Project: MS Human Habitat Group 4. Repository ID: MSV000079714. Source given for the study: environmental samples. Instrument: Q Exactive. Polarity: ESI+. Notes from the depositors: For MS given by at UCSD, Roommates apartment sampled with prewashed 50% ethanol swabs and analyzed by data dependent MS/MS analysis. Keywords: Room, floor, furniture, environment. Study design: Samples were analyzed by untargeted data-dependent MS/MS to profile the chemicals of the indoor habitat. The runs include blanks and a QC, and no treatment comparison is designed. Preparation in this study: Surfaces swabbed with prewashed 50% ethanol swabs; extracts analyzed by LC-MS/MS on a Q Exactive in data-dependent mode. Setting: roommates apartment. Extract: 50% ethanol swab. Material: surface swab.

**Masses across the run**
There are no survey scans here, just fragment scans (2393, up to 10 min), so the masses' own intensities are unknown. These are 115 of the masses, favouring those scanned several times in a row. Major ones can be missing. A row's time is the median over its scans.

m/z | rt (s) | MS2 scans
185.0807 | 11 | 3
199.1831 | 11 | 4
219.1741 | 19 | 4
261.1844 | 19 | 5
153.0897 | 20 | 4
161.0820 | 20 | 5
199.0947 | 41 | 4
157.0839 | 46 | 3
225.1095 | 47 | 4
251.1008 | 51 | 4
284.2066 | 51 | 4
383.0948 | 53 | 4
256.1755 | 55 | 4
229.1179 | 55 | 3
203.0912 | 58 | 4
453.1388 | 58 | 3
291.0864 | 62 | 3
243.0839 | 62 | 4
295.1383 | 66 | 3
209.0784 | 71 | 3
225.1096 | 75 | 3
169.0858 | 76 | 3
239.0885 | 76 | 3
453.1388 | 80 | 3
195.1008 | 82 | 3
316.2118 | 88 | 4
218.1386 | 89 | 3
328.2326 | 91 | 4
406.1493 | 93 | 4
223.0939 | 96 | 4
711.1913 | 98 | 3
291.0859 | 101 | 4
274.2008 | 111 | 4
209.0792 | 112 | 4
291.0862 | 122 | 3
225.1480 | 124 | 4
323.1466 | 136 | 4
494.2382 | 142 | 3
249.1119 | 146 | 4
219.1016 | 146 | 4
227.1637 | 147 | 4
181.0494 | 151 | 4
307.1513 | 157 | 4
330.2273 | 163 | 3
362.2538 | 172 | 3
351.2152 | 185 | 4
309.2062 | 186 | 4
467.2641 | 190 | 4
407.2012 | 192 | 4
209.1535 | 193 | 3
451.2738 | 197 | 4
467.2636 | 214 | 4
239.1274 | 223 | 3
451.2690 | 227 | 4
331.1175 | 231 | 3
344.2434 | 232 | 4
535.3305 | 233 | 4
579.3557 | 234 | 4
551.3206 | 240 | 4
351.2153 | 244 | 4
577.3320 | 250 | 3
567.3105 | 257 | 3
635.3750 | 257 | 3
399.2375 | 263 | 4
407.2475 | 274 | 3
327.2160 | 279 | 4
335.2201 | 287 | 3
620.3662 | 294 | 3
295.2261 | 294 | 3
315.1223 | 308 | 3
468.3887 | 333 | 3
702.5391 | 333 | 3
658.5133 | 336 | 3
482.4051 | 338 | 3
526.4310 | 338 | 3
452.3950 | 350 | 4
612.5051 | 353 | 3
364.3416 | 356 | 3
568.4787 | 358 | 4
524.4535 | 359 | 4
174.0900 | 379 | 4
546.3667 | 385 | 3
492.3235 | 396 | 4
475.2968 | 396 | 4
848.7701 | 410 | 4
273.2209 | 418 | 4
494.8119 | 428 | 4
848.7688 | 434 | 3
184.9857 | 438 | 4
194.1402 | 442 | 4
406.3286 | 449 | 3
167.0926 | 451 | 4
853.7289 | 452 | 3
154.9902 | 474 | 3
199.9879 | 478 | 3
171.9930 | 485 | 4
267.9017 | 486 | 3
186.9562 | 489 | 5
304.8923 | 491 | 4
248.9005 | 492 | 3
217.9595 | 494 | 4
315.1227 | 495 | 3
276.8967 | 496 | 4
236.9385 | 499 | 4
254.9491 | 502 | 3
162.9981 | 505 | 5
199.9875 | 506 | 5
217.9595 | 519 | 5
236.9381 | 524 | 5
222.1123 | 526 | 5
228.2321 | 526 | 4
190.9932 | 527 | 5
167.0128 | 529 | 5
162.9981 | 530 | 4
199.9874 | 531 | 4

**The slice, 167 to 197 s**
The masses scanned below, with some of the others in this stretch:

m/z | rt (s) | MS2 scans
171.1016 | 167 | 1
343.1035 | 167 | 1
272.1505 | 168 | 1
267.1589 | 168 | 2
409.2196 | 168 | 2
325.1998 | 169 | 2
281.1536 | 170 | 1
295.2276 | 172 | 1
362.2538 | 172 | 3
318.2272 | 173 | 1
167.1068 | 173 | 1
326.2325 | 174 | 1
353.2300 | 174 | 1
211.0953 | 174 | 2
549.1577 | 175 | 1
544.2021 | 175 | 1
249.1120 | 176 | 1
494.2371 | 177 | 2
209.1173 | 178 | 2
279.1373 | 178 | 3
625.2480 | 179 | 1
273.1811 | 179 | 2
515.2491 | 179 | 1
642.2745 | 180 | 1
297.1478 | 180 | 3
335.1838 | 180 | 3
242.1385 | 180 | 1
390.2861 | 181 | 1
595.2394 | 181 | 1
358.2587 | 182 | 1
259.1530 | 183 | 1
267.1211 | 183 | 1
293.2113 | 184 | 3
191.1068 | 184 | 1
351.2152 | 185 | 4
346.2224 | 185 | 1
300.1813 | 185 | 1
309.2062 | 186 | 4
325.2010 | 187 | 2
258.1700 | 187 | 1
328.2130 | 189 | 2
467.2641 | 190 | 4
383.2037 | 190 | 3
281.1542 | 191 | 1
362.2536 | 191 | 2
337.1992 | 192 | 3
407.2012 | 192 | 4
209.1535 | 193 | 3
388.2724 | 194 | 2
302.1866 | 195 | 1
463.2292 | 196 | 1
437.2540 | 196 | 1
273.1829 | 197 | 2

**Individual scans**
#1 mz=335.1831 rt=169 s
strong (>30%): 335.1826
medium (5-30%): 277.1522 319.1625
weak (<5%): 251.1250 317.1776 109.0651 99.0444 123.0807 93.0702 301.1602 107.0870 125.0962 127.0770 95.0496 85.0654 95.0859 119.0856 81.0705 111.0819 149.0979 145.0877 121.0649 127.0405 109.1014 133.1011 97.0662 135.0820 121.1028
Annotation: Best ion formula, uncertain: C17H28NaO5+. This scan alone may not settle the call.

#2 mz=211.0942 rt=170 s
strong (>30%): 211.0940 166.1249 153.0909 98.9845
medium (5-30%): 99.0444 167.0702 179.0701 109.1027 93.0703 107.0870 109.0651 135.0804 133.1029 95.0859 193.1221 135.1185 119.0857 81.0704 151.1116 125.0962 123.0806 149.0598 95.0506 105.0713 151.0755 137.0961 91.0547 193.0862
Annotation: Ion formula C9H16NaO4+; adduct and structure open. This ion alone may not settle the call.

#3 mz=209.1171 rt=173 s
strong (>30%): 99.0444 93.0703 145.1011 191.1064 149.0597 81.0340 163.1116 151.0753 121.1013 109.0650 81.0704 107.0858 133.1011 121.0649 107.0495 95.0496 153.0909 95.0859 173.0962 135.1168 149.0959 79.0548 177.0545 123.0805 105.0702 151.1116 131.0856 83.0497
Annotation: Ion formula C12H17O3+; adduct and structure open. Confidence 1.00.
Peak formulas, by exact mass: 191.1064: C12H15O2+ (loss of H2O); 173.0962: C12H13O+ (loss of 2 H2O); 163.1116: C11H15O+ (loss of CH2O2); 153.0909: C9H13O2+ (loss of C3H4O); 151.1116: C10H15O+ (loss of C2H2O2); 151.0753: C9H11O2+ (loss of C3H6O); 149.0959: C10H13O+ (loss of C2H4O2); 149.0597: C9H9O2+ (loss of C3H8O); 145.1011: C11H13+ (loss of CH2O2 + H2O); 135.1168: C10H15+ (loss of C2H2O3); 133.1011: C10H13+ (loss of C2H4O3); 131.0856: C10H11+ (loss of C2H6O3); 121.1013: C9H13+ (loss of C3H4O3); 121.0649: C8H9O+ (loss of C4H8O2); 109.0650: C7H9O+; 107.0858: C8H11+; 107.0495: C7H7O+; 105.0702: C8H9+; 99.0444: C5H7O2+; 95.0859: C7H11+; 95.0496: C6H7O+; 93.0703: C7H9+; 83.0497: C5H7O+; 81.0704: C6H9+; 81.0340: C5H5O+; 79.0548: C6H7+

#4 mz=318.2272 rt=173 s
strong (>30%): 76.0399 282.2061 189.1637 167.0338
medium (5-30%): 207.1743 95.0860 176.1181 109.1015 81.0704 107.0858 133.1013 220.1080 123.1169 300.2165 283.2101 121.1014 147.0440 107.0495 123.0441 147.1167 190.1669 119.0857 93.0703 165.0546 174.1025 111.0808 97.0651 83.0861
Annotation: Best ion formula, uncertain: C16H32NO5+. Confidence 0.51.
Peak formulas, by exact mass: 300.2165: C16H30NO4+ (loss of H2O); 282.2061: C16H28NO3+ (loss of 2 H2O); 207.1743: C14H23O+; 189.1637: C14H21+; 165.0546: C9H9O3+; 147.1167: C11H15+; 147.0440: C9H7O2+; 133.1013: C10H13+; 123.1169: C9H15+; 123.0441: C7H7O2+; 121.1014: C9H13+; 119.0857: C9H11+; 111.0808: C7H11O+; 109.1015: C8H13+; 107.0858: C8H11+; 107.0495: C7H7O+; 97.0651: C6H9O+; 95.0860: C7H11+; 93.0703: C7H9+; 83.0861: C6H11+; 81.0704: C6H9+; 76.0399: C2H6NO2+

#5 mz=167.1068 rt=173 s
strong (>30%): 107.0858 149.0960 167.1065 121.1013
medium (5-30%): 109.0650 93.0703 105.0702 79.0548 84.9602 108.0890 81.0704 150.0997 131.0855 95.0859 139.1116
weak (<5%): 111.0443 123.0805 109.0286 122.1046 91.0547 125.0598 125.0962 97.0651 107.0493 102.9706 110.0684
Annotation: Ion formula C10H15O2+; adduct and structure open. Confidence 1.00.
Peak formulas, by exact mass: 167.1065: C10H15O2+ (precursor); 149.0960: C10H13O+ (loss of H2O); 139.1116: C9H15O+ (loss of CO); 131.0855: C10H11+ (loss of 2 H2O); 121.1013: C9H13+ (loss of CH2O2); 111.0443: C6H7O2+ (loss of C4H8); 109.0650: C7H9O+ (loss of C3H6O); 107.0858: C8H11+ (loss of C2H4O2); 105.0702: C8H9+ (loss of C2H6O2); 95.0859: C7H11+ (loss of C3H4O2); 93.0703: C7H9+ (loss of C3H6O2); 81.0704: C6H9+ (loss of C4H6O2); 79.0548: C6H7+ (loss of C4H8O2)

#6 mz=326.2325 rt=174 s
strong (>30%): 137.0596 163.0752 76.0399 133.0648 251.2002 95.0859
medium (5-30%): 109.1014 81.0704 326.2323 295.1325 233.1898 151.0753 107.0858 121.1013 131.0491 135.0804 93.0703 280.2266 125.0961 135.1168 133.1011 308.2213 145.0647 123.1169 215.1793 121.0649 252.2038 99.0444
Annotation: Ion formula C18H32NO4+; adduct and structure open. Confidence 0.98. Likely class: Phenols.
Peak formulas, by exact mass: 326.2323: C18H32NO4+ (precursor); 308.2213: C18H30NO3+ (loss of H2O); 280.2266: C17H30NO2+ (loss of CH2O2); 251.2002: C16H27O2+ (loss of C2H5NO2); 233.1898: C16H25O+ (loss of C2H7NO3); 215.1793: C16H23+; 163.0752: C10H11O2+; 151.0753: C9H11O2+; 145.0647: C10H9O+; 137.0596: C8H9O2+; 135.1168: C10H15+; 133.1011: C10H13+; 133.0648: C9H9O+; 131.0491: C9H7O+; 123.1169: C9H15+; 121.1013: C9H13+; 121.0649: C8H9O+; 109.1014: C8H13+; 107.0858: C8H11+; 99.0444: C5H7O2+; 95.0859: C7H11+; 93.0703: C7H9+; 81.0704: C6H9+

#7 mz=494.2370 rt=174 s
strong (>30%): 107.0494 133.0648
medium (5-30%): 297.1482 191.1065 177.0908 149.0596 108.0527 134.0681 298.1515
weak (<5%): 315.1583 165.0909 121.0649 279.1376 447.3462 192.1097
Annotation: Neutral formula C25H32O9 ([M+NH4]+); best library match 1,7-bis(4-hydroxyphenyl)-5-[(2R,3R,4S,5S,6R)-3,4,5-trihydroxy-6-(hydroxymethyl)oxan-2-yl]oxyheptan-3-one, SMILES O=C(CCc1ccc(O)cc1)CC(CCc1ccc(O)cc1)OC1OC(CO)C(O)C(O)C1O. A positional isomer or stereoisomer could give the same spectrum.
Peak formulas, by exact mass: 315.1583: C19H23O4+; 297.1482: C19H21O3+; 191.1065: C12H15O2+; 177.0908: C11H13O2+; 165.0909: C10H13O2+; 149.0596: C9H9O2+; 133.0648: C9H9O+; 121.0649: C8H9O+; 107.0494: C7H7O+

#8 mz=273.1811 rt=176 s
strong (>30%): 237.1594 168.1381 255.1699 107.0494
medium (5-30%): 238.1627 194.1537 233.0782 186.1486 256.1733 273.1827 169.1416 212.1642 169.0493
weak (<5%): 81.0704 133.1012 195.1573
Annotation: Best ion formula, uncertain: C13H25N2O4+. Confidence 0.62.
Peak formulas, by exact mass: 273.1827: C13H25N2O4+ (precursor); 255.1699: C13H23N2O3+ (loss of H2O); 237.1594: C13H21N2O2+ (loss of 2 H2O); 212.1642: C12H22NO2+ (loss of CH3NO2); 194.1537: C12H20NO+ (loss of CH5NO3); 186.1486: C10H20NO2+ (loss of C3H5NO2); 168.1381: C10H18NO+; 107.0494: C7H7O+

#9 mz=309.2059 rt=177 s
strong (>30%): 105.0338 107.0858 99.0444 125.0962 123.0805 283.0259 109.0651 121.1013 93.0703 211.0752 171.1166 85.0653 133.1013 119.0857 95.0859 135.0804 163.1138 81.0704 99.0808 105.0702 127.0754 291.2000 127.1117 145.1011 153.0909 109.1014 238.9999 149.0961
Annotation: Ion formula C18H29O4+; adduct and structure open. Confidence 0.99.
Peak formulas, by exact mass: 153.0909: C9H13O2+; 149.0961: C10H13O+; 145.1011: C11H13+; 133.1013: C10H13+; 127.1117: C8H15O+; 127.0754: C7H11O2+; 121.1013: C9H13+; 119.0857: C9H11+; 109.1014: C8H13+; 109.0651: C7H9O+; 107.0858: C8H11+; 105.0702: C8H9+; 105.0338: C7H5O+; 99.0808: C6H11O+; 99.0444: C5H7O2+; 95.0859: C7H11+; 93.0703: C7H9+; 85.0653: C5H9O+; 81.0704: C6H9+

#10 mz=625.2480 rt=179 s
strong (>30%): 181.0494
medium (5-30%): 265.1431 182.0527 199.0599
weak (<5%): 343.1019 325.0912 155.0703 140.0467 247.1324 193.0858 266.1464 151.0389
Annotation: [M+H]+ of C30H40O14; a weak lead is COc1cc(C(=O)OCC2OC(OC3CC4(C)COC(C)(C3)C4(O)C=CC(C)=CC(=O)O)C(O)C(O)C2O)cc(OC)c1O or something close to it. Confidence 0.64. Likely class: Tannins.
Peak formulas, by exact mass: 343.1019: C15H19O9+; 325.0912: C15H17O8+; 265.1431: C15H21O4+; 199.0599: C9H11O5+; 181.0494: C9H9O4+; 155.0703: C8H11O3+

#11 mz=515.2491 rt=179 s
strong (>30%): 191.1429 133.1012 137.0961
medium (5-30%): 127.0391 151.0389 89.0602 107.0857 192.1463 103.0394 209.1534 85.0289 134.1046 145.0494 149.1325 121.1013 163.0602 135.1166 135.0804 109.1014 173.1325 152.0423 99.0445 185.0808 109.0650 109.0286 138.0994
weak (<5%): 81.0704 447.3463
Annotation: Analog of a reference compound (CC1=C(C=CC(C)OC2OC(CO)C(O)C(O)C2OC2OCC(O)(CO)C2O)C(C)(C)CC(=O)C1); mass difference +12.0000, +C. So [M+H]+ of C25H38O11. The link is tentative.
Peak formulas, by exact mass: 209.1534: C13H21O2+; 191.1429: C13H19O+; 173.1325: C13H17+; 149.1325: C11H17+; 145.0494: C6H9O4+; 137.0961: C9H13O+; 135.1166: C10H15+; 133.1012: C10H13+; 121.1013: C9H13+; 109.1014: C8H13+; 109.0650: C7H9O+; 109.0286: C6H5O2+; 107.0857: C8H11+; 85.0289: C4H5O2+; 81.0704: C6H9+

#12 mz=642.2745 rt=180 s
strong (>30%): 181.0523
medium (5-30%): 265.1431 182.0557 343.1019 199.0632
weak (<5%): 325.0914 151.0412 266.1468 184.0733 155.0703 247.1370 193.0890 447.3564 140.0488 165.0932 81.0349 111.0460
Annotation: Comes out with scan 10, and together they fit one molecule, C30H40O14, as [M+H]+ there and [M+NH4]+ here. The ion is then C30H44NO14+.
Peak formulas, by exact mass: 343.1019: C15H19O9+; 325.0914: C15H17O8+; 265.1431: C15H21O4+; 181.0523: C12H7NO+•

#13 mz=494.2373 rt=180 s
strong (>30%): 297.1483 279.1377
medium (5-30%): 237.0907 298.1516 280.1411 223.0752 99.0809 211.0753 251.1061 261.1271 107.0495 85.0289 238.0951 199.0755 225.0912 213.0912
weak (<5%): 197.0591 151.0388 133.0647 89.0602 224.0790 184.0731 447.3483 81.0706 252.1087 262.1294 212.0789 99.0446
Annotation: Likely formula C25H32O9 ([M+NH4]+, ion C25H36NO9+). Confidence 1.00.
Peak formulas, by exact mass: 297.1483: C19H21O3+; 261.1271: C19H17O+; 251.1061: C17H15O2+; 237.0907: C16H13O2+; 225.0912: C15H13O2+; 223.0752: C15H11O2+; 213.0912: C14H13O2+; 211.0753: C14H11O2+; 199.0755: C13H11O2+; 197.0591: C13H9O2+; 107.0495: C7H7O+; 99.0809: C6H11O+; 85.0289: C4H5O2+

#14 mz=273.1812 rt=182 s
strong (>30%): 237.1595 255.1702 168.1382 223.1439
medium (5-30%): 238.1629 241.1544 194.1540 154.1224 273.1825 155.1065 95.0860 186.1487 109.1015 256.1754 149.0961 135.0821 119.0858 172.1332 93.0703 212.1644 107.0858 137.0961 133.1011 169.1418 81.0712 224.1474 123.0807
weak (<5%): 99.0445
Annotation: Formula C13H24N2O4 ([M+H]+), rings plus double bonds: 3. No structure assigned.
Peak formulas, by exact mass: 273.1825: C13H25N2O4+ (precursor); 255.1702: C13H23N2O3+ (loss of H2O); 241.1544: C12H21N2O3+ (loss of CH4O); 237.1595: C13H21N2O2+ (loss of 2 H2O); 223.1439: C12H19N2O2+; 212.1644: C12H22NO2+ (loss of CH3NO2); 194.1540: C12H20NO+ (loss of CH5NO3); 186.1487: C10H20NO2+ (loss of C3H5NO2); 172.1332: C9H18NO2+; 168.1382: C10H18NO+; 155.1065: C9H15O2+; 154.1224: C9H16NO+; 149.0961: C10H13O+; 137.0961: C9H13O+; 133.1011: C10H13+; 119.0858: C9H11+; 109.1015: C8H13+; 107.0858: C8H11+; 99.0445: C5H7O2+; 95.0860: C7H11+; 93.0703: C7H9+

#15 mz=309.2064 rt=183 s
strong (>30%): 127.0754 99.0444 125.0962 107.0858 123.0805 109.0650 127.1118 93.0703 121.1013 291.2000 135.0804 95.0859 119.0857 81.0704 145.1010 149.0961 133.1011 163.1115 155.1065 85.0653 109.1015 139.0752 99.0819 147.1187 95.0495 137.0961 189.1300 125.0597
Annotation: Ion formula C18H29O4+; adduct and structure open. Confidence 1.00.
Peak formulas, by exact mass: 163.1115: C11H15O+; 155.1065: C9H15O2+; 149.0961: C10H13O+; 145.1010: C11H13+; 139.0752: C8H11O2+; 137.0961: C9H13O+; 133.1011: C10H13+; 127.1118: C8H15O+; 127.0754: C7H11O2+; 125.0597: C7H9O2+; 121.1013: C9H13+; 119.0857: C9H11+; 109.1015: C8H13+; 109.0650: C7H9O+; 107.0858: C8H11+; 99.0444: C5H7O2+; 95.0859: C7H11+; 95.0495: C6H7O+; 93.0703: C7H9+; 85.0653: C5H9O+; 81.0704: C6H9+

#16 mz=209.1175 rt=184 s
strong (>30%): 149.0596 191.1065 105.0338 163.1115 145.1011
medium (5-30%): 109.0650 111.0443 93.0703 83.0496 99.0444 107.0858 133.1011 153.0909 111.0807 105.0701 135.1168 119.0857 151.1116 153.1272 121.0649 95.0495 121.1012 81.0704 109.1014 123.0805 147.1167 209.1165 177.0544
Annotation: Ion formula C12H17O3+; adduct and structure open. Confidence 1.00.
Peak formulas, by exact mass: 209.1165: C12H17O3+ (precursor); 191.1065: C12H15O2+ (loss of H2O); 163.1115: C11H15O+ (loss of CH2O2); 153.1272: C10H17O+ (loss of C2O2); 153.0909: C9H13O2+ (loss of C3H4O); 151.1116: C10H15O+ (loss of C2H2O2); 149.0596: C9H9O2+ (loss of C3H8O); 147.1167: C11H15+ (loss of CH2O3); 145.1011: C11H13+ (loss of CH2O2 + H2O); 135.1168: C10H15+ (loss of C2H2O3); 133.1011: C10H13+ (loss of C2H4O3); 121.1012: C9H13+ (loss of C3H4O3); 121.0649: C8H9O+ (loss of C4H8O2); 119.0857: C9H11+ (loss of C3H6O3); 111.0807: C7H11O+ (loss of C5H6O2); 111.0443: C6H7O2+ (loss of C6H10O); 109.1014: C8H13+; 109.0650: C7H9O+; 107.0858: C8H11+; 105.0701: C8H9+; 105.0338: C7H5O+; 99.0444: C5H7O2+; 95.0495: C6H7O+; 93.0703: C7H9+; 83.0496: C5H7O+; 81.0704: C6H9+

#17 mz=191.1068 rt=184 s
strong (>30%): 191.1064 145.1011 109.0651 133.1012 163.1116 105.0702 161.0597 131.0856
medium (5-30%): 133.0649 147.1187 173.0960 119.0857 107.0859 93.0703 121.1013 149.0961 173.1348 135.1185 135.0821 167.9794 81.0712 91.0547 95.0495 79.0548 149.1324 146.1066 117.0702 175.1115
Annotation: Ion formula C12H15O2+; adduct and structure open. Confidence 1.00.
Peak formulas, by exact mass: 191.1064: C12H15O2+ (precursor); 173.0960: C12H13O+ (loss of H2O); 163.1116: C11H15O+ (loss of CO); 161.0597: C10H9O2+ (loss of C2H6); 149.0961: C10H13O+ (loss of C2H2O); 145.1011: C11H13+ (loss of CH2O2); 133.1012: C10H13+ (loss of C2H2O2); 133.0649: C9H9O+ (loss of C3H6O); 131.0856: C10H11+ (loss of C2H4O2); 121.1013: C9H13+ (loss of C3H2O2); 119.0857: C9H11+ (loss of C3H4O2); 117.0702: C9H9+ (loss of C3H6O2); 109.0651: C7H9O+ (loss of C5H6O); 107.0859: C8H11+ (loss of C4H4O2); 105.0702: C8H9+ (loss of C4H6O2); 95.0495: C6H7O+ (loss of C6H8O); 93.0703: C7H9+ (loss of C5H6O2); 91.0547: C7H7+; 79.0548: C6H7+

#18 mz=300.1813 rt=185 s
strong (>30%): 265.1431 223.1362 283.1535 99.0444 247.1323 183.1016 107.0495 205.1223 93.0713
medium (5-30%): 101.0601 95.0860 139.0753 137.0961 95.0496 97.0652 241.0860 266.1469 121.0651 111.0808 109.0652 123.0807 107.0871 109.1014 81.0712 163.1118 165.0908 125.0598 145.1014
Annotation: Likely formula C15H22O5 ([M+NH4]+, ion C15H26NO5+). Confidence 0.97.
Peak formulas, by exact mass: 283.1535: C15H23O5+ (loss of NH3); 265.1431: C15H21O4+ (loss of H2O + NH3); 247.1323: C15H19O3+ (loss of 2 H2O + NH3); 205.1223: C13H17O2+; 183.1016: C10H15O3+; 165.0908: C10H13O2+; 163.1118: C11H15O+; 145.1014: C11H13+; 139.0753: C8H11O2+; 137.0961: C9H13O+; 125.0598: C7H9O2+; 121.0651: C8H9O+; 111.0808: C7H11O+; 109.1014: C8H13+; 109.0652: C7H9O+; 107.0495: C7H7O+; 101.0601: C5H9O2+; 99.0444: C5H7O2+; 97.0652: C6H9O+; 95.0860: C7H11+; 95.0496: C6H7O+

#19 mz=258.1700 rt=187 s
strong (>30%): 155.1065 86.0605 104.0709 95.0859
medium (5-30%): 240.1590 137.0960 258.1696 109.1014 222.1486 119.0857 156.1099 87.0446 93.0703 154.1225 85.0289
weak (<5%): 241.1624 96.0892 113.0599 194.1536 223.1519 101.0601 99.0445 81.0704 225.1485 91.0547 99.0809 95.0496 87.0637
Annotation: Likely formula C13H23NO4 ([M+H]+, ion C13H24NO4+). Confidence 0.89.
Peak formulas, by exact mass: 258.1696: C13H24NO4+ (precursor); 240.1590: C13H22NO3+ (loss of H2O); 222.1486: C13H20NO2+ (loss of 2 H2O); 155.1065: C9H15O2+; 154.1225: C9H16NO+; 137.0960: C9H13O+; 119.0857: C9H11+; 109.1014: C8H13+; 104.0709: C4H10NO2+; 95.0859: C7H11+; 93.0703: C7H9+; 87.0446: C4H7O2+; 86.0605: C4H8NO+; 85.0289: C4H5O2+

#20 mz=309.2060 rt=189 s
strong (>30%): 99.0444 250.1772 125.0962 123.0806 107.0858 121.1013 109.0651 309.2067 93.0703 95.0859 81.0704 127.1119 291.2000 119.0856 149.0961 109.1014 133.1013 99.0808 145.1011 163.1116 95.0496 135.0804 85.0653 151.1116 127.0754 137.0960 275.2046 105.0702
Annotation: Ion formula C18H29O4+; adduct and structure open. Confidence 1.00.
Peak formulas, by exact mass: 309.2067: C18H29O4+ (precursor); 163.1116: C11H15O+; 151.1116: C10H15O+; 149.0961: C10H13O+; 145.1011: C11H13+; 137.0960: C9H13O+; 133.1013: C10H13+; 127.1119: C8H15O+; 127.0754: C7H11O2+; 121.1013: C9H13+; 119.0856: C9H11+; 109.1014: C8H13+; 109.0651: C7H9O+; 107.0858: C8H11+; 105.0702: C8H9+; 99.0808: C6H11O+; 99.0444: C5H7O2+; 95.0859: C7H11+; 95.0496: C6H7O+; 93.0703: C7H9+; 85.0653: C5H9O+; 81.0704: C6H9+

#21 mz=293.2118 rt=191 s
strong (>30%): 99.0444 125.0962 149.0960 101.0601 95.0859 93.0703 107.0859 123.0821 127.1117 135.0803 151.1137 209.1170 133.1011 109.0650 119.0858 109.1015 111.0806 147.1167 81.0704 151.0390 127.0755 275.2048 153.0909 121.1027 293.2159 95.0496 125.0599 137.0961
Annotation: Ion formula C18H29O3+; adduct and structure open. Confidence 1.00.
Peak formulas, by exact mass: 209.1170: C12H17O3+ (loss of C6H12); 153.0909: C9H13O2+; 151.0390: C8H7O3+; 149.0960: C10H13O+; 147.1167: C11H15+; 137.0961: C9H13O+; 133.1011: C10H13+; 127.1117: C8H15O+; 127.0755: C7H11O2+; 125.0599: C7H9O2+; 119.0858: C9H11+; 111.0806: C7H11O+; 109.1015: C8H13+; 109.0650: C7H9O+; 107.0859: C8H11+; 101.0601: C5H9O2+; 99.0444: C5H7O2+; 95.0859: C7H11+; 95.0496: C6H7O+; 93.0703: C7H9+; 81.0704: C6H9+

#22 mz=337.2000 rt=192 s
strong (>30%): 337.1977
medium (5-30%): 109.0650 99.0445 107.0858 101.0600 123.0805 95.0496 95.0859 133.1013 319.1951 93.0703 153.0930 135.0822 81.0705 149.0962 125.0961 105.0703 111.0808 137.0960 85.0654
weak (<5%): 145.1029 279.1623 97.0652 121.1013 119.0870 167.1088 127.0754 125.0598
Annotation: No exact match. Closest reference: FA 18:3;O2 ([M+H-H2O]+ 293.2111), shifted by +43.9898 (+CO2). Ion formula C19H29O5+. The link is tentative.
Peak formulas, by exact mass: 337.1977: C19H29O5+ (precursor); 149.0962: C10H13O+; 137.0960: C9H13O+; 133.1013: C10H13+; 127.0754: C7H11O2+; 125.0598: C7H9O2+; 121.1013: C9H13+; 111.0808: C7H11O+; 109.0650: C7H9O+; 107.0858: C8H11+; 105.0703: C8H9+; 99.0445: C5H7O2+; 97.0652: C6H9O+; 95.0859: C7H11+; 95.0496: C6H7O+; 93.0703: C7H9+; 85.0654: C5H9O+; 81.0705: C6H9+

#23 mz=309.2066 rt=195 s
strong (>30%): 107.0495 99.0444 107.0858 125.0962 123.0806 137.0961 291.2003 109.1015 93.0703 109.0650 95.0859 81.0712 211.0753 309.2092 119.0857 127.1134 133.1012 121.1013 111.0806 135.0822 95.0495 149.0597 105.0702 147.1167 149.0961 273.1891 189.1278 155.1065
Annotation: Ion formula C18H29O4+; adduct and structure open. Confidence 1.00.
Peak formulas, by exact mass: 309.2092: C18H29O4+ (precursor); 189.1278: C13H17O+; 155.1065: C9H15O2+; 149.0961: C10H13O+; 149.0597: C9H9O2+; 147.1167: C11H15+; 137.0961: C9H13O+; 133.1012: C10H13+; 121.1013: C9H13+; 119.0857: C9H11+; 111.0806: C7H11O+; 109.1015: C8H13+; 109.0650: C7H9O+; 107.0858: C8H11+; 107.0495: C7H7O+; 105.0702: C8H9+; 99.0444: C5H7O2+; 95.0859: C7H11+; 95.0495: C6H7O+; 93.0703: C7H9+

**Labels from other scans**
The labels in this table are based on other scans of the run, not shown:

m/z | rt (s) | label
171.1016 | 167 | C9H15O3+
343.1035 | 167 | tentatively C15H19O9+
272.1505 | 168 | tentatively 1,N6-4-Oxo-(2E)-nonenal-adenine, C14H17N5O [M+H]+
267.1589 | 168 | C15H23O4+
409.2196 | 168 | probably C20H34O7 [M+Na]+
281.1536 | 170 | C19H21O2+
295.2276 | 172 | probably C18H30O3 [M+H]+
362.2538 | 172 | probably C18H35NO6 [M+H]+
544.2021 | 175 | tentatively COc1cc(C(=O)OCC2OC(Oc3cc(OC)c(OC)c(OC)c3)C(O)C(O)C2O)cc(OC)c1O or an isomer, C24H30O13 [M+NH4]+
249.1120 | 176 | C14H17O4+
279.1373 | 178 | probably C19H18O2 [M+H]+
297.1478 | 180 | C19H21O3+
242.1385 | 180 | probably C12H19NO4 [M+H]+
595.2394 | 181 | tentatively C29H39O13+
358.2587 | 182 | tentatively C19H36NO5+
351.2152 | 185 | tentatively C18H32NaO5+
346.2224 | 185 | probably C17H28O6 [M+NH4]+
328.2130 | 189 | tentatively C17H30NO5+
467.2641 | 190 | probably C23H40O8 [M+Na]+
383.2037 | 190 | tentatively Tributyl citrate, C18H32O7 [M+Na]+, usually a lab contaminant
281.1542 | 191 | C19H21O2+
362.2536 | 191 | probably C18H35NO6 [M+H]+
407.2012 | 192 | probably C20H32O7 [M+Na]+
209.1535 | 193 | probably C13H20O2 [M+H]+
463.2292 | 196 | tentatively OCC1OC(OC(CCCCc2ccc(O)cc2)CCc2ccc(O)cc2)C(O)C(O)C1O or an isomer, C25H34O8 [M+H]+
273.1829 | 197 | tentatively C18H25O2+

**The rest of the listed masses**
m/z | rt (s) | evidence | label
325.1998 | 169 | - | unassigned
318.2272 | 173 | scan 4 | tentatively C16H32NO5+
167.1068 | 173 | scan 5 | C10H15O2+
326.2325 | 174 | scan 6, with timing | probably [M+H-2H2O]+ of the molecule that gives 362.2538 (C18H35NO6)
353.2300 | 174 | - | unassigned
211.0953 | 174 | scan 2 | probably C9H16NaO4+
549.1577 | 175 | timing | probably [M+Na]+ of the molecule that gives 544.2021 (C24H30O13)
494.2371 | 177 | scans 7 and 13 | putatively 1,7-bis(4-hydroxyphenyl)-5-[(2R,3R,4S,5S,6R)-3,4,5-trihydroxy-6-(hydroxymethyl)oxan-2-yl]oxyheptan-3-one or an isomer, C25H32O9 [M+NH4]+
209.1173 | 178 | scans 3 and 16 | C12H17O3+
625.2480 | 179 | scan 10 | tentatively COc1cc(C(=O)OCC2OC(OC3CC4(C)COC(C)(C3)C4(O)C=CC(C)=CC(=O)O)C(O)C(O)C2O)cc(OC)c1O or an isomer, C30H40O14 [M+H]+
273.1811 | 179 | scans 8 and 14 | probably C13H24N2O4 [M+H]+
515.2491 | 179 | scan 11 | probably C25H38O11 [M+H]+
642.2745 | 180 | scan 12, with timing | probably [M+NH4]+ of the molecule that gives 625.2480 (C30H40O14)
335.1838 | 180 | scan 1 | tentatively C17H28NaO5+
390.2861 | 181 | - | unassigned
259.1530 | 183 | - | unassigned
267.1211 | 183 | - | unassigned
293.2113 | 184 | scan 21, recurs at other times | C18H29O3+ (perhaps background, or a peak's tail)
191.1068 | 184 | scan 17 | C12H15O2+
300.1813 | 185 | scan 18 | probably C15H22O5 [M+NH4]+
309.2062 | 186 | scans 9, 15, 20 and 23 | C18H29O4+
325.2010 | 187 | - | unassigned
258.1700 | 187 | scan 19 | probably C13H23NO4 [M+H]+
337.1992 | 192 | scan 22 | C19H29O5+
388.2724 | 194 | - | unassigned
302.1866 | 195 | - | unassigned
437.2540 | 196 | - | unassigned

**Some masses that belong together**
- At 172 s, 2 masses probably come from one molecule, C18H35NO6: 362.2538 [M+H]+ and 326.2325 [M+H-2H2O]+.
- At 175 s, 2 masses probably come from one molecule, tentatively COc1cc(C(=O)OCC2OC(Oc3cc(OC)c(OC)c(OC)c3)C(O)C(O)C2O)cc(OC)c1O or an isomer (C24H30O13): 544.2021 [M+NH4]+ and 549.1577 [M+Na]+.
- At 179 s, 2 masses probably come from one molecule, tentatively COc1cc(C(=O)OCC2OC(OC3CC4(C)COC(C)(C3)C4(O)C=CC(C)=CC(=O)O)C(O)C(O)C2O)cc(OC)c1O or an isomer (C30H40O14): 625.2480 [M+H]+ and 642.2745 [M+NH4]+.